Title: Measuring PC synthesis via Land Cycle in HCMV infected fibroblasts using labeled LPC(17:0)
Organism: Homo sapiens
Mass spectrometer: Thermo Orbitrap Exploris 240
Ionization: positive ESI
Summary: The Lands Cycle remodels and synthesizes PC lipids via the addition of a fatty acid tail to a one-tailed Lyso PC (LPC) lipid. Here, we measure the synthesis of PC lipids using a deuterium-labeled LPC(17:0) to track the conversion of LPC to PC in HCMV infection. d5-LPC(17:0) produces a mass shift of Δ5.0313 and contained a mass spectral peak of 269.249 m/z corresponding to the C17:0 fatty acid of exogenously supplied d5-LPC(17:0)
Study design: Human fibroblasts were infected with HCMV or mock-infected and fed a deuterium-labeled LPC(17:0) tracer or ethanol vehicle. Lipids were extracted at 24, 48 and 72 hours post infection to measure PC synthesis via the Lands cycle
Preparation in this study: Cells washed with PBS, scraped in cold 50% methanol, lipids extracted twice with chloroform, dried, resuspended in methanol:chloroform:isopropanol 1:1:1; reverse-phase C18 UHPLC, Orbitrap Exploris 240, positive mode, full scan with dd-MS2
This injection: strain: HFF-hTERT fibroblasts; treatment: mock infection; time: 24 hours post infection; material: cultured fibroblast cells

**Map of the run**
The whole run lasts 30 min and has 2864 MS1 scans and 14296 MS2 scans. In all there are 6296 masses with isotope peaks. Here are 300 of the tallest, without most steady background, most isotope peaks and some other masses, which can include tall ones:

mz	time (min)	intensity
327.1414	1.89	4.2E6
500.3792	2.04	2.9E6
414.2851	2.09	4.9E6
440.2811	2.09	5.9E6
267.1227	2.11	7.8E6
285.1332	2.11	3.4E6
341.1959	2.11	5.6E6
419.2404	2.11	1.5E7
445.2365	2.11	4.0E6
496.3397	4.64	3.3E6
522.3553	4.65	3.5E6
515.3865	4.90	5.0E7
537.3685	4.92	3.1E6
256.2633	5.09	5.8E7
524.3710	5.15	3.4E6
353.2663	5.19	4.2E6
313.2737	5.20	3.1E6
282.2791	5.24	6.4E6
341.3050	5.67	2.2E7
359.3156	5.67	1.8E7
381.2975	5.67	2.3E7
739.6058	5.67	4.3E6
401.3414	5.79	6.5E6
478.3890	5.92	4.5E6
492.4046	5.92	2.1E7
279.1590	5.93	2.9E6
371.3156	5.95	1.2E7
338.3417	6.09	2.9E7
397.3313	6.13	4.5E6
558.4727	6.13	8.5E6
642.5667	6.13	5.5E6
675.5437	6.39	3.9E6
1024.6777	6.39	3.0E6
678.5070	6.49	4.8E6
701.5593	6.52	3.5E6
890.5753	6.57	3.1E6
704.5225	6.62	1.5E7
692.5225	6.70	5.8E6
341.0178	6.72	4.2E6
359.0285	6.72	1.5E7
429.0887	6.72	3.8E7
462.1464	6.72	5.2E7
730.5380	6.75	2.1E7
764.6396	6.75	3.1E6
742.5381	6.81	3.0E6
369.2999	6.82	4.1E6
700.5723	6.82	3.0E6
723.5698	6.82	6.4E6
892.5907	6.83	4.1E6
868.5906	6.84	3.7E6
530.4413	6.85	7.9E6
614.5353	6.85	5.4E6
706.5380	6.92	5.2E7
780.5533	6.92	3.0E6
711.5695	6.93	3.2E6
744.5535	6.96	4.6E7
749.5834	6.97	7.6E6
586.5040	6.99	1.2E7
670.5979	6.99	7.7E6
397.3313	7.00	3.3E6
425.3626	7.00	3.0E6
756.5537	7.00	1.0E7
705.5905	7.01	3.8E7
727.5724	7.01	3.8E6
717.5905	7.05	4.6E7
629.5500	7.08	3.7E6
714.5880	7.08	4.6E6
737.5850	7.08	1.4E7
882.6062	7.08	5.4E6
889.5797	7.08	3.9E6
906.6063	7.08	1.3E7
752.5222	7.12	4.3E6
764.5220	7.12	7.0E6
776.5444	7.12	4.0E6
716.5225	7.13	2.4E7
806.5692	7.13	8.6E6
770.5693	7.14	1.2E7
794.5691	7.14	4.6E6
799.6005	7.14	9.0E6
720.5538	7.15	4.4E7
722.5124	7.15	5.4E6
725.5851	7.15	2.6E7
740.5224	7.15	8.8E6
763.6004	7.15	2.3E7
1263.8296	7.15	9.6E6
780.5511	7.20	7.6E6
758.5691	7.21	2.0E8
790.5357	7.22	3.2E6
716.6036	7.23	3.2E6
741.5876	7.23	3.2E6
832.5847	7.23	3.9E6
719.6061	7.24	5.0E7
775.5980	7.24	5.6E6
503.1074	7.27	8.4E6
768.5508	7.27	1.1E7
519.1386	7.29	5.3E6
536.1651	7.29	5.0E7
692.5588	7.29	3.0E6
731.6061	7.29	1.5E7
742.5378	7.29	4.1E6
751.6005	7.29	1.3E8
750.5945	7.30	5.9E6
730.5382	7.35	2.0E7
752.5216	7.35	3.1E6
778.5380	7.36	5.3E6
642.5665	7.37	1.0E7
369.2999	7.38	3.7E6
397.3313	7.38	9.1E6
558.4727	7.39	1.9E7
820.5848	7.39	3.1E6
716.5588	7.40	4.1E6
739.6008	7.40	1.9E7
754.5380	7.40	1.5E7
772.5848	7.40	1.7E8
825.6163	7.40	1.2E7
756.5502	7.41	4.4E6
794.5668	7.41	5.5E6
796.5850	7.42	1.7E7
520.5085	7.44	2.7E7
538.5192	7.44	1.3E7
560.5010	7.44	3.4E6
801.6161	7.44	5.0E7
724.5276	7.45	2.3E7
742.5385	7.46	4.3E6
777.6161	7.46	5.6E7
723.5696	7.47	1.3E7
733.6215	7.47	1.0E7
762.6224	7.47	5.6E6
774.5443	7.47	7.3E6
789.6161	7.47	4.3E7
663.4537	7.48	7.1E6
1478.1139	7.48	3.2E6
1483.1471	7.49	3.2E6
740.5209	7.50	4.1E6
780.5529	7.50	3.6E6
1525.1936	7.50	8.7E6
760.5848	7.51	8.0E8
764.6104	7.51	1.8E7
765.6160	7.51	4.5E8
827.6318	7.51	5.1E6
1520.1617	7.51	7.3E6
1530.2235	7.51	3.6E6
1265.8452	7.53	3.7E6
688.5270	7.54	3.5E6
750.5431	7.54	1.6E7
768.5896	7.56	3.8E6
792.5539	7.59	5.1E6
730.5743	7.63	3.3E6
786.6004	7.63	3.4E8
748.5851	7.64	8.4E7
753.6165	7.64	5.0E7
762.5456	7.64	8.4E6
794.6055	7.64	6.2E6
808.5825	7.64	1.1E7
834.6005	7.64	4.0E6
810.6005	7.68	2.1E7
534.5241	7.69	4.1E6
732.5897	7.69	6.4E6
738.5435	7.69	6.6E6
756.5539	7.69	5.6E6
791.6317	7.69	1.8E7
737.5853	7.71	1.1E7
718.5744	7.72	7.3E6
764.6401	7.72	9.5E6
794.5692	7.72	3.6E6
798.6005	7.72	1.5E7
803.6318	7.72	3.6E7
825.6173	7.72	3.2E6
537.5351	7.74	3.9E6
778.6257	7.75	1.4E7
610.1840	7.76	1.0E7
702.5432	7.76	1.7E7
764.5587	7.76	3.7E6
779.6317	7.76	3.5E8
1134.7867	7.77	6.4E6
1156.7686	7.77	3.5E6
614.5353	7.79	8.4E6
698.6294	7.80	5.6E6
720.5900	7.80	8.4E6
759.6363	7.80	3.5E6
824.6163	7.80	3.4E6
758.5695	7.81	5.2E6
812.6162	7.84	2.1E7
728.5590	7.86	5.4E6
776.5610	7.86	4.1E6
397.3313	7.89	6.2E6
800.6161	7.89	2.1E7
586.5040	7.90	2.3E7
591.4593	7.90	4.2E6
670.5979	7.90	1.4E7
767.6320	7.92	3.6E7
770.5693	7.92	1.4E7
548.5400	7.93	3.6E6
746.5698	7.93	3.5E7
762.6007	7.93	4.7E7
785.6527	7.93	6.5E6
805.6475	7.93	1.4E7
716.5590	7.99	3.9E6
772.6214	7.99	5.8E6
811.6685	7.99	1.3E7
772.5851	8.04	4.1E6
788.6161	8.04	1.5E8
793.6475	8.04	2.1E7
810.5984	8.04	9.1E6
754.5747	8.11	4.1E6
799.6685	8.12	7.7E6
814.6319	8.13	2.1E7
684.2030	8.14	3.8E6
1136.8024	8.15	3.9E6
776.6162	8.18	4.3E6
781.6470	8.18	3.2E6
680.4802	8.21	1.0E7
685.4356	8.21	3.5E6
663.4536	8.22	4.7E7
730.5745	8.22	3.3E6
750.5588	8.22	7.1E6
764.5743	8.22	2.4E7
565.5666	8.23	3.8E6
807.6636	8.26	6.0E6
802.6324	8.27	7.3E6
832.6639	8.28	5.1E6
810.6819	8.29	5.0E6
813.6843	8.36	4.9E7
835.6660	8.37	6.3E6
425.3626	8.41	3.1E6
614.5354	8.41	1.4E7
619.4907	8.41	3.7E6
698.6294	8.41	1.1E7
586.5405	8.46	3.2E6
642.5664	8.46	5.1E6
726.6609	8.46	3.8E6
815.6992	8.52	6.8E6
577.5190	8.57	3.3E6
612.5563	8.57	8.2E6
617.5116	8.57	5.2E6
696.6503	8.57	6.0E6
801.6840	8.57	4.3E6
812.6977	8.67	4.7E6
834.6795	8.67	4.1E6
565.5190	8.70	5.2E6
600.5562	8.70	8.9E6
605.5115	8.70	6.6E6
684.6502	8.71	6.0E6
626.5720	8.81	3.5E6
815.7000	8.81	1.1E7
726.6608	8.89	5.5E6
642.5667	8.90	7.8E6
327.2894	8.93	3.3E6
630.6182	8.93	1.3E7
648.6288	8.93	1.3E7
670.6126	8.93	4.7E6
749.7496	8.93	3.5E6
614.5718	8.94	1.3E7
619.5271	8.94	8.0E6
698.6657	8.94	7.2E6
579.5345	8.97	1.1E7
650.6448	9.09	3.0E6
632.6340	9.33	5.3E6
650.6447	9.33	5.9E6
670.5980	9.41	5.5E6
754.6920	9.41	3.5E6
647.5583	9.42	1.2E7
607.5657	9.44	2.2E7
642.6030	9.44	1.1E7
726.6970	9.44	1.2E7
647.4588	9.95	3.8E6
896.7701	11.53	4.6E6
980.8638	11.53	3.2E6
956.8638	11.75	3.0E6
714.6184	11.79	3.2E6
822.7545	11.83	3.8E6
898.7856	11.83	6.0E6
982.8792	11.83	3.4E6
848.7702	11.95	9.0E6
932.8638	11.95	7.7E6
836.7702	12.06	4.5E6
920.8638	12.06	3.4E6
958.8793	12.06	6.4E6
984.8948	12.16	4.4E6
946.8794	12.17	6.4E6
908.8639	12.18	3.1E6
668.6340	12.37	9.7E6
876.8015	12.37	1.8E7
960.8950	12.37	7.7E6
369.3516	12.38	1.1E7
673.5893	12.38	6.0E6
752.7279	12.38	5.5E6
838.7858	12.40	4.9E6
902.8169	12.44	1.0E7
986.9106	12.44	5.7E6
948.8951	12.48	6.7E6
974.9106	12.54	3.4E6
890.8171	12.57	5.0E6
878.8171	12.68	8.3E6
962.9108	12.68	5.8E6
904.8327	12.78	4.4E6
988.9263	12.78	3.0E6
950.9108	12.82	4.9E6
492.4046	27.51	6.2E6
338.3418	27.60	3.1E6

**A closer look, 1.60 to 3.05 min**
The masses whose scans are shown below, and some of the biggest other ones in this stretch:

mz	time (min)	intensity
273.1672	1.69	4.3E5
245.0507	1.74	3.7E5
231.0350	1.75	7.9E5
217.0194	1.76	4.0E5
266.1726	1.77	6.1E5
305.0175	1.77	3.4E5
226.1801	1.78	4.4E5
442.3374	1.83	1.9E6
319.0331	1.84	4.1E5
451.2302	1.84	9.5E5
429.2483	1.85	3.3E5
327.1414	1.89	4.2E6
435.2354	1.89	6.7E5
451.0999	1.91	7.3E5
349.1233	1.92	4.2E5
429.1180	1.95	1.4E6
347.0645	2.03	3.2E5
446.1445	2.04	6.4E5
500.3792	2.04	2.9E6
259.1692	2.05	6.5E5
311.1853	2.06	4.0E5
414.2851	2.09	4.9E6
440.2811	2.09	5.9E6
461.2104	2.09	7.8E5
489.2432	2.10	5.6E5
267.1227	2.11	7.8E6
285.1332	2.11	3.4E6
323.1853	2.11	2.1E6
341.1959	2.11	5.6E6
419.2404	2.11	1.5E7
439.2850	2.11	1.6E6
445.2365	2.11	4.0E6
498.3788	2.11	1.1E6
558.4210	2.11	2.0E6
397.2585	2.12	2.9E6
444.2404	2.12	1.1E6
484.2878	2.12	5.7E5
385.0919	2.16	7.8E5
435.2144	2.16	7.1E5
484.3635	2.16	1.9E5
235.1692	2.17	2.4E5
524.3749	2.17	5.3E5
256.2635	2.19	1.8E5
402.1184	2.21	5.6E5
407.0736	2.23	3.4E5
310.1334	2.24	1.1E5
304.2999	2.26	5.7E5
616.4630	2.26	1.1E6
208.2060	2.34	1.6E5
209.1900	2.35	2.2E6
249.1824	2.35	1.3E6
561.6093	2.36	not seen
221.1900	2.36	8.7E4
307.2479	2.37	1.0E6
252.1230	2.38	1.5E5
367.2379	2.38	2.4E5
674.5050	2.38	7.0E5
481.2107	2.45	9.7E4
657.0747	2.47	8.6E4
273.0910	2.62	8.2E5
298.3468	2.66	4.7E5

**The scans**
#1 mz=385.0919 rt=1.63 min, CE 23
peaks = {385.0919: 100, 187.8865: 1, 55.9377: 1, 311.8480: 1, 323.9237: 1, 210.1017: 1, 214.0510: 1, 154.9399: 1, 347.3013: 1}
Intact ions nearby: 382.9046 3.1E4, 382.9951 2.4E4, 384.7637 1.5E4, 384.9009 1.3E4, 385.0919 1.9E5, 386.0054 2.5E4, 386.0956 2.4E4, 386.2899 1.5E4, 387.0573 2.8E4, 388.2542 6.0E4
Ion formula probably C20H17O8+. A better scan would help confirm this.

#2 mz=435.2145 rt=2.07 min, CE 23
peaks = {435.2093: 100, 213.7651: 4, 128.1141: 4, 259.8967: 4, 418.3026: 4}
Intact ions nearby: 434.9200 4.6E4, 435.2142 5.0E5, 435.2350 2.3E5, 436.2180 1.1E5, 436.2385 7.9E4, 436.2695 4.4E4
Ion formula probably C22H36KO6+. This ion alone may not settle the call.

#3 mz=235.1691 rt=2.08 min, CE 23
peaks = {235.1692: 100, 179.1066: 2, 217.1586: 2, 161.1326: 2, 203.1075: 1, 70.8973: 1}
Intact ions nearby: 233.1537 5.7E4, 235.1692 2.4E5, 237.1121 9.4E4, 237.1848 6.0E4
Ion formula C15H23O2+; adduct and structure open.
Peaks:
  235.1692: C15H23O2+ (precursor)
  217.1586: C15H21O+
  179.1066: C11H15O2+
  161.1326: C12H17+

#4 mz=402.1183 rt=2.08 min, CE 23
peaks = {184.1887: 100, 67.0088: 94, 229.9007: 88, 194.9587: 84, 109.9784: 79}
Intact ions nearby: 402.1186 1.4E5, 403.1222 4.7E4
Ion formula probably C20H20NO8+. This ion alone may not settle the call. Some main peaks are unassigned, so the spectrum may be mixed.

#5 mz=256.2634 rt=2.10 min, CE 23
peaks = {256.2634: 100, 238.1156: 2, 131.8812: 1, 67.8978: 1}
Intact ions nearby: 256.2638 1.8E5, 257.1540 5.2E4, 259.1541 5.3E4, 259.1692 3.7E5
Ion formula probably C16H34NO+.

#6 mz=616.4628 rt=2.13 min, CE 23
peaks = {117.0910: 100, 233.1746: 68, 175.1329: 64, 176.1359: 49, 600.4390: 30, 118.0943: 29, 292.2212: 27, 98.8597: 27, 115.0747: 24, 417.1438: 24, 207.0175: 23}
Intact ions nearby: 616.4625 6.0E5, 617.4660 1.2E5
[M+NH4]+ of C30H62O11; probably PPG (10), CC(O)COC(C)COC(C)COC(C)COC(C)COC(C)COC(C)COC(C)COC(C)COC(C)CO or a near isomer. A better scan would help confirm this.
Peaks:
  233.1746: C12H25O4+
  175.1329: C9H19O3+
  117.0910: C6H13O2+
  115.0747: C6H11O2+
Candidates for C30H62O11 [M+NH4]+, with the chance of each:
  43% PPG (10), CC(O)COC(C)COC(C)COC(C)COC(C)COC(C)COC(C)COC(C)COC(C)COC(C)CO
  9% CC(O)COC(C)COC(C)COC(C)COC(C)COCC(C)OCC(C)OCC(C)OCC(C)OCC(C)O
  48% something else

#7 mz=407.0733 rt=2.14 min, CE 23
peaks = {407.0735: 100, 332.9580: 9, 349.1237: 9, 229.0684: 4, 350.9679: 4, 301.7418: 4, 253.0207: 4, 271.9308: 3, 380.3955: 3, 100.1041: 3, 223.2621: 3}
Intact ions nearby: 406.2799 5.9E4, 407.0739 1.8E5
Ion formula probably C20H16NaO8+. This ion alone may not settle the call.

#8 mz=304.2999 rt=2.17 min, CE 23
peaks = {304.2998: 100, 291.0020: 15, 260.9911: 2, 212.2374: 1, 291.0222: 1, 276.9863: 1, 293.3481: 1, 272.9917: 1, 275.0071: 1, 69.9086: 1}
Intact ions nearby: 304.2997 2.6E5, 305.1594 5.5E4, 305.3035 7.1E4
Ion formula probably C21H38N+.

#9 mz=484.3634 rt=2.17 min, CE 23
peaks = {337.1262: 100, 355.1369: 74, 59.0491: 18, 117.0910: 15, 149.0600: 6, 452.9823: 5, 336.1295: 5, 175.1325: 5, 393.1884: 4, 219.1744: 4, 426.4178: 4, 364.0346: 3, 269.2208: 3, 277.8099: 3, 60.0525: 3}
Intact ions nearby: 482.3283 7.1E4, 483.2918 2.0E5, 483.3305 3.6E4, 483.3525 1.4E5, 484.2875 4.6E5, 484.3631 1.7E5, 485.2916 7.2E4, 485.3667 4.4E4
Unassigned. The spectrum may be mixed.

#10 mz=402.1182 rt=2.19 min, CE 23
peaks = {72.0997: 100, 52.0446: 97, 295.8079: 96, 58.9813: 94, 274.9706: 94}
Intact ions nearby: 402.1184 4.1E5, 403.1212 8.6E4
Elutes with scan 7, and the two masses fit one molecule, C20H16O8, as [M+Na]+ there and [M+NH4]+ here. The ion is then C20H20NO8+.

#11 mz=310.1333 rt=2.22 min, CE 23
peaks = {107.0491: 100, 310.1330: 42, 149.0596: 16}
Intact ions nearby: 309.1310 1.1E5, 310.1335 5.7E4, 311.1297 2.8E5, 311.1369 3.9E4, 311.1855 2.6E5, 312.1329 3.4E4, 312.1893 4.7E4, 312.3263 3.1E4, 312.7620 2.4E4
Unassigned.

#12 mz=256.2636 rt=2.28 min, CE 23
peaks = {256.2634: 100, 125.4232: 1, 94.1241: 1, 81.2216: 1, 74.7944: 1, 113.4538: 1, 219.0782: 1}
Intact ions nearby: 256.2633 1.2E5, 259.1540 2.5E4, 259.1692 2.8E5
Ion formula probably C16H34NO+. A better scan would help confirm this.

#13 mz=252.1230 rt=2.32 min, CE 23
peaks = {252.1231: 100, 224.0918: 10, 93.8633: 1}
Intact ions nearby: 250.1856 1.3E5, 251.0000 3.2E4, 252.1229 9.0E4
Ion formula probably C13H18NO4+. A better scan would help confirm this.
Peaks:
  252.1231: C13H18NO4+ (precursor)
  224.0918: C11H14NO4+
Candidates for C13H17NO4 [M+H]+, with the chance of each:
  21% CCOC(=O)c1cc(C(=O)OCC)c(C)nc1C
  79% something else

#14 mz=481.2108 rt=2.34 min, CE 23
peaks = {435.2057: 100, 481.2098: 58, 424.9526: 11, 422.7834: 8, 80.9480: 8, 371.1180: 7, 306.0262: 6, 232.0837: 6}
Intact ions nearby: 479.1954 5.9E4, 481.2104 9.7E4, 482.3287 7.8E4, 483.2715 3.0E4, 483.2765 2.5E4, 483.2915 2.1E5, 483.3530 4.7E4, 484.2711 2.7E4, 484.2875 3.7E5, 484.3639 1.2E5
Neutral losses: CH2O2 to 435.2057.

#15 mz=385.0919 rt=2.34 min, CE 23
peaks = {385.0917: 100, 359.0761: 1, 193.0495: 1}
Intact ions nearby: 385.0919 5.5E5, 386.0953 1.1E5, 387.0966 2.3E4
This mass peaks at the same time as that of scan 7, and together they fit one molecule, C20H16O8, as [M+Na]+ there and [M+H]+ here. Tentatively O=C1OCCOC(=O)c2ccc(cc2)C(=O)OCCOC(=O)c2ccc1cc2 (C20H16O8, [M+H]+). A better scan would help confirm this.
Peaks:
  385.0917: C20H17O8+ (precursor)
  359.0761: C18H15O8+
  193.0495: C10H9O4+
Candidates for C20H16O8 [M+H]+, with the chance of each:
  57% O=C1OCCOC(=O)c2ccc(cc2)C(=O)OCCOC(=O)c2ccc1cc2
  3% O=C1OCCOC(=O)c2cccc(c2)C(=O)OCCOC(=O)c2cccc1c2
  40% something else

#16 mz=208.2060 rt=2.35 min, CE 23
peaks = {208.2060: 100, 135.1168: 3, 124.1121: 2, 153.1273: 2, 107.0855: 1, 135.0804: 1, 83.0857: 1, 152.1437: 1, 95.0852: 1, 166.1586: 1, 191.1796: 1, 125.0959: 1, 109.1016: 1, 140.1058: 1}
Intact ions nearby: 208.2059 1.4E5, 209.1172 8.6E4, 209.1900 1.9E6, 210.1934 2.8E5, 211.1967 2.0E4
C14H26N+; most likely C14H25N as [M+H]+. No structure assigned.
Peaks:
  208.2060: C14H26N+ (precursor)
  191.1796: C14H23+
  166.1586: C11H20N+
  152.1437: C10H18N+
  135.1168: C10H15+
  124.1121: C8H14N+
  109.1016: C8H13+
  107.0855: C8H11+
  95.0852: C7H11+
  83.0857: C6H11+
Candidates for C14H25N [M+H]+, with the chance of each:
  10% tetradec-7-enenitrile, CCCCCCC=CCCCCCC#N
  90% something else

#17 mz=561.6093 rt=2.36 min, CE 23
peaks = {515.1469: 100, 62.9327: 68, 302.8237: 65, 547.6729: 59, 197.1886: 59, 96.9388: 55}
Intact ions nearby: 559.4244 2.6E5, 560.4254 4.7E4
Reads as inorganic or metal-containing ion.

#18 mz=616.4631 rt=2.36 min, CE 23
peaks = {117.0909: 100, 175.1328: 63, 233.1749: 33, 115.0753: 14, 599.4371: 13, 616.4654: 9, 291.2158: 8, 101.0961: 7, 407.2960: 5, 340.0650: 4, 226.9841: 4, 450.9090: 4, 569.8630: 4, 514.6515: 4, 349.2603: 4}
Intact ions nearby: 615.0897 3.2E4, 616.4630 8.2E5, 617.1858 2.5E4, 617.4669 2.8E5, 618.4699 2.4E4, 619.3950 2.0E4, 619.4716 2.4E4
[M+NH4]+ of C30H62O11: PPG (10), CC(O)COC(C)COC(C)COC(C)COC(C)COC(C)COC(C)COC(C)COC(C)COC(C)CO, or an isomer much like it.
Peaks:
  616.4654: C30H66NO11+ (precursor)
  599.4371: C30H63O11+
  291.2158: C15H31O5+
  233.1749: C12H25O4+
  175.1328: C9H19O3+
  117.0909: C6H13O2+
  115.0753: C6H11O2+
  101.0961: C6H13O+
Candidates for C30H62O11 [M+NH4]+, with the chance of each:
  47% PPG (10), CC(O)COC(C)COC(C)COC(C)COC(C)COC(C)COC(C)COC(C)COC(C)COC(C)CO
  10% CC(O)COC(C)COC(C)COC(C)COC(C)COCC(C)OCC(C)OCC(C)OCC(C)OCC(C)O
  43% something else

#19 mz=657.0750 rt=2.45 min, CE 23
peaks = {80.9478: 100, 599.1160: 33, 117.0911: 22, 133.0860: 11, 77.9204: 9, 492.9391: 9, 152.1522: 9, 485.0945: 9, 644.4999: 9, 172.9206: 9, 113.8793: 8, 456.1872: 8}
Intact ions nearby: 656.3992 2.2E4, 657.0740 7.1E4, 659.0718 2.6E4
Reads as inorganic or metal-containing ion. A better scan would help confirm this.

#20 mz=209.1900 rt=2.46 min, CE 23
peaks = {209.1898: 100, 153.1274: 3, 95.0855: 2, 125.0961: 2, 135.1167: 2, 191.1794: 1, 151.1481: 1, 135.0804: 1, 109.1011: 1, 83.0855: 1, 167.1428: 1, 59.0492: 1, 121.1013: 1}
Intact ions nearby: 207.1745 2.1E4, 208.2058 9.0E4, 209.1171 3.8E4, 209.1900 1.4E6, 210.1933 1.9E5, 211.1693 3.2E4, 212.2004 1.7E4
Ion formula C14H25O+; adduct and structure open.
Peaks:
  209.1898: C14H25O+ (precursor)
  191.1794: C14H23+
  167.1428: C11H19O+
  153.1274: C10H17O+
  151.1481: C11H19+
  135.1167: C10H15+
  125.0961: C8H13O+
  121.1013: C9H13+
  109.1011: C8H13+
  95.0855: C7H11+
  83.0855: C6H11+
  59.0492: C3H7O+

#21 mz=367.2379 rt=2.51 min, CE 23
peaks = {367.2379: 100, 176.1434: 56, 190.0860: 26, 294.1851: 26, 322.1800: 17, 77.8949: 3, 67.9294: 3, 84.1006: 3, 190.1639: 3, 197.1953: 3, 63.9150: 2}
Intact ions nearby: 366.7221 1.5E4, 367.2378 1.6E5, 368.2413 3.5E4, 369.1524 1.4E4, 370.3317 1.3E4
2-Benzyl-2-dimethylamino-1-(4-morpholinophenyl)-1-butanone, CCC(Cc1ccccc1)(C(=O)c1ccc(N2CCOCC2)cc1)N(C)C; C23H30N2O2, [M+H]+. No standard was run.
Peaks:
  367.2379: C23H31N2O2+ (precursor)
  322.1800: C21H24NO2+
  294.1851: C20H24NO+
  190.0860: C11H12NO2+ (piece *C(=O)c1ccc(N2CCOCC2)cc1)
  176.1434: C12H18N+ (piece *C(CC)(Cc1ccccc1)N(C)C)
Candidates for C23H30N2O2 [M+H]+, with the chance of each:
  93% 2-Benzyl-2-dimethylamino-1-(4-morpholinophenyl)-1-butanone, CCC(Cc1ccccc1)(C(=O)c1ccc(N2CCOCC2)cc1)N(C)C
  7% something else

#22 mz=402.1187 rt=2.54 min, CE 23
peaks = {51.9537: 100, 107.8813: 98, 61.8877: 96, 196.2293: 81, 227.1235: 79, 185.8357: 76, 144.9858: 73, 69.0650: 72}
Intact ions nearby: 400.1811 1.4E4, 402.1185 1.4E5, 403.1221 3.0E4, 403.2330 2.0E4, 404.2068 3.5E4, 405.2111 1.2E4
This mass peaks at the same time as that of scan 7, and the two masses fit one molecule, C20H16O8, as [M+Na]+ there and [M+NH4]+ here. The ion is then C20H20NO8+.

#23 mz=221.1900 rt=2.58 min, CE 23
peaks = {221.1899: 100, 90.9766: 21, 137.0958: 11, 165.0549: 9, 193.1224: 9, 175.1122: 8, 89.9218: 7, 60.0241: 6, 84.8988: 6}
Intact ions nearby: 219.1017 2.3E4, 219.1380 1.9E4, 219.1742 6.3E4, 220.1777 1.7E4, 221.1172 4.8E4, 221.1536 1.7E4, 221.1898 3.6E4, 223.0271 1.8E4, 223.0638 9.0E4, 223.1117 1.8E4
Ion formula C15H25O+; adduct and structure open. A better scan would help confirm this. The spectrum may be mixed.

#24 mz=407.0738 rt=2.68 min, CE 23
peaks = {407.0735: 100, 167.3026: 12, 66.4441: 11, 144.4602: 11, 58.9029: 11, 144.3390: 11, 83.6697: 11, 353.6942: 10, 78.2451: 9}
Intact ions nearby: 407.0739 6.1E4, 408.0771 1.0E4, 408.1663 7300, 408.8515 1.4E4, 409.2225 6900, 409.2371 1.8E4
This mass peaks at the same time as that of scan 15, and the two masses fit one molecule, C20H16O8, as [M+H]+ there and [M+Na]+ here. That would make the ion C20H16NaO8+.

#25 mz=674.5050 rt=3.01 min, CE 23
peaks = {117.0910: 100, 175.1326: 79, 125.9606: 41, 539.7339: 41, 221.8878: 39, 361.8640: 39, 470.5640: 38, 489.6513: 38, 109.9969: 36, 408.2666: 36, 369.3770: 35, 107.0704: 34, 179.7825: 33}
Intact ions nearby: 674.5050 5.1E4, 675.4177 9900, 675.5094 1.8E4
Ion formula C33H72NO12+; adduct and structure open. A better scan would help confirm this. Some main peaks are unassigned, so the spectrum may be mixed.

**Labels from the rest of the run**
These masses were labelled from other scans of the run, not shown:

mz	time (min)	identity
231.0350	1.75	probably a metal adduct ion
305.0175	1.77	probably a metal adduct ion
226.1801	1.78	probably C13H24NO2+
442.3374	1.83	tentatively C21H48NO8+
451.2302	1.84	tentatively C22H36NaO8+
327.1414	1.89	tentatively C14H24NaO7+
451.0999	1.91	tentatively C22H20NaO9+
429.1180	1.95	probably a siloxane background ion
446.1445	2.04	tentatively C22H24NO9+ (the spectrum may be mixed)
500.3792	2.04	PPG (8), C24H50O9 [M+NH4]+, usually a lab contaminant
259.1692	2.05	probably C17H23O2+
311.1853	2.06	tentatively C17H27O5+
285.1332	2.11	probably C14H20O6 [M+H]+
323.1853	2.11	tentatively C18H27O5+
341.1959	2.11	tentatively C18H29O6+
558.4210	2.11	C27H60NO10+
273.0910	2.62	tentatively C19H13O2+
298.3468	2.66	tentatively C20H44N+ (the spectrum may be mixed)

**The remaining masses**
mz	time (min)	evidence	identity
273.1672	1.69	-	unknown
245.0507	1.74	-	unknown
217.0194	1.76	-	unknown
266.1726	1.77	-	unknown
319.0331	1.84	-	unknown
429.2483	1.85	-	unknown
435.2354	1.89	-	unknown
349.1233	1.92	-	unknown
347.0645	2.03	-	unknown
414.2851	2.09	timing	probably [M+NH4]+ of the molecule that gives 435.2144 (tentatively C22H36O6)
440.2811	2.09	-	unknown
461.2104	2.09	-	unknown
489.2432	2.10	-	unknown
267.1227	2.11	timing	probably [M+H-H2O]+ of the molecule that gives 285.1332 (C14H20O6)
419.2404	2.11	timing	probably [M+Na]+ of the molecule that gives 435.2144 (tentatively C22H36O6)
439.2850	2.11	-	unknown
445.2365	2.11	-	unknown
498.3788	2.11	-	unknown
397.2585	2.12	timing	probably [M+H]+ of the molecule that gives 435.2144 (tentatively C22H36O6)
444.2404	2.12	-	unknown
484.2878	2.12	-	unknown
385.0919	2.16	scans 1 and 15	tentatively O=C1OCCOC(=O)c2ccc(cc2)C(=O)OCCOC(=O)c2ccc1cc2, C20H16O8 [M+H]+, usually a lab contaminant
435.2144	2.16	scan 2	tentatively C22H36KO6+, which with 397.2585, 419.2404 and 414.2851 fits [M+K]+ of C22H36O6
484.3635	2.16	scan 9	unknown
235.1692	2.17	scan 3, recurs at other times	C15H23O2+ (perhaps background, or a peak's tail)
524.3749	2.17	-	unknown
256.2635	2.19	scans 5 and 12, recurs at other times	tentatively C16H34NO+ (perhaps background, or a peak's tail)
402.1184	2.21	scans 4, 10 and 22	tentatively C20H20NO8+ (the spectrum may be mixed)
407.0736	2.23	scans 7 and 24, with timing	probably [M+Na]+ of the molecule that gives 385.0919 (C20H16O8), usually a lab contaminant
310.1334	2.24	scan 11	unknown
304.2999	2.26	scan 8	tentatively C21H38N+
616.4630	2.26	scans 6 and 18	likely PPG (10) or an isomer, C30H62O11 [M+NH4]+, usually a lab contaminant
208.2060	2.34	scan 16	probably C14H25N [M+H]+
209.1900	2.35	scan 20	C14H25O+
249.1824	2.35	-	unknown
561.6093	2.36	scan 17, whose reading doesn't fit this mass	unknown
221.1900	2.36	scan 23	probably C15H25O+ (the spectrum may be mixed)
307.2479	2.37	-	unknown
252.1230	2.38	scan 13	tentatively C13H18NO4+
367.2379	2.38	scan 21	2-Benzyl-2-dimethylamino-1-(4-morpholinophenyl)-1-butanone, C23H30N2O2 [M+H]+, usually a lab contaminant
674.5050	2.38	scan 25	probably C33H72NO12+ (the spectrum may be mixed)
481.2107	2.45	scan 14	unknown
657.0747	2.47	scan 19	probably an inorganic or metal-containing ion

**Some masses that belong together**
- At 2.11 min, 2 masses probably come from one molecule, C14H20O6: 285.1332 [M+H]+ and 267.1227 [M+H-H2O]+.
- At 2.16 min, 2 masses probably come from one molecule, tentatively O=C1OCCOC(=O)c2ccc(cc2)C(=O)OCCOC(=O)c2ccc1cc2 (C20H16O8), usually a lab contaminant: 385.0919 [M+H]+ and 407.0736 [M+Na]+.
- At 2.16 min, 4 masses probably come from one molecule, C22H36O6: 435.2144 [M+K]+, 397.2585 [M+H]+, 419.2404 [M+Na]+ and 414.2851 [M+NH4]+.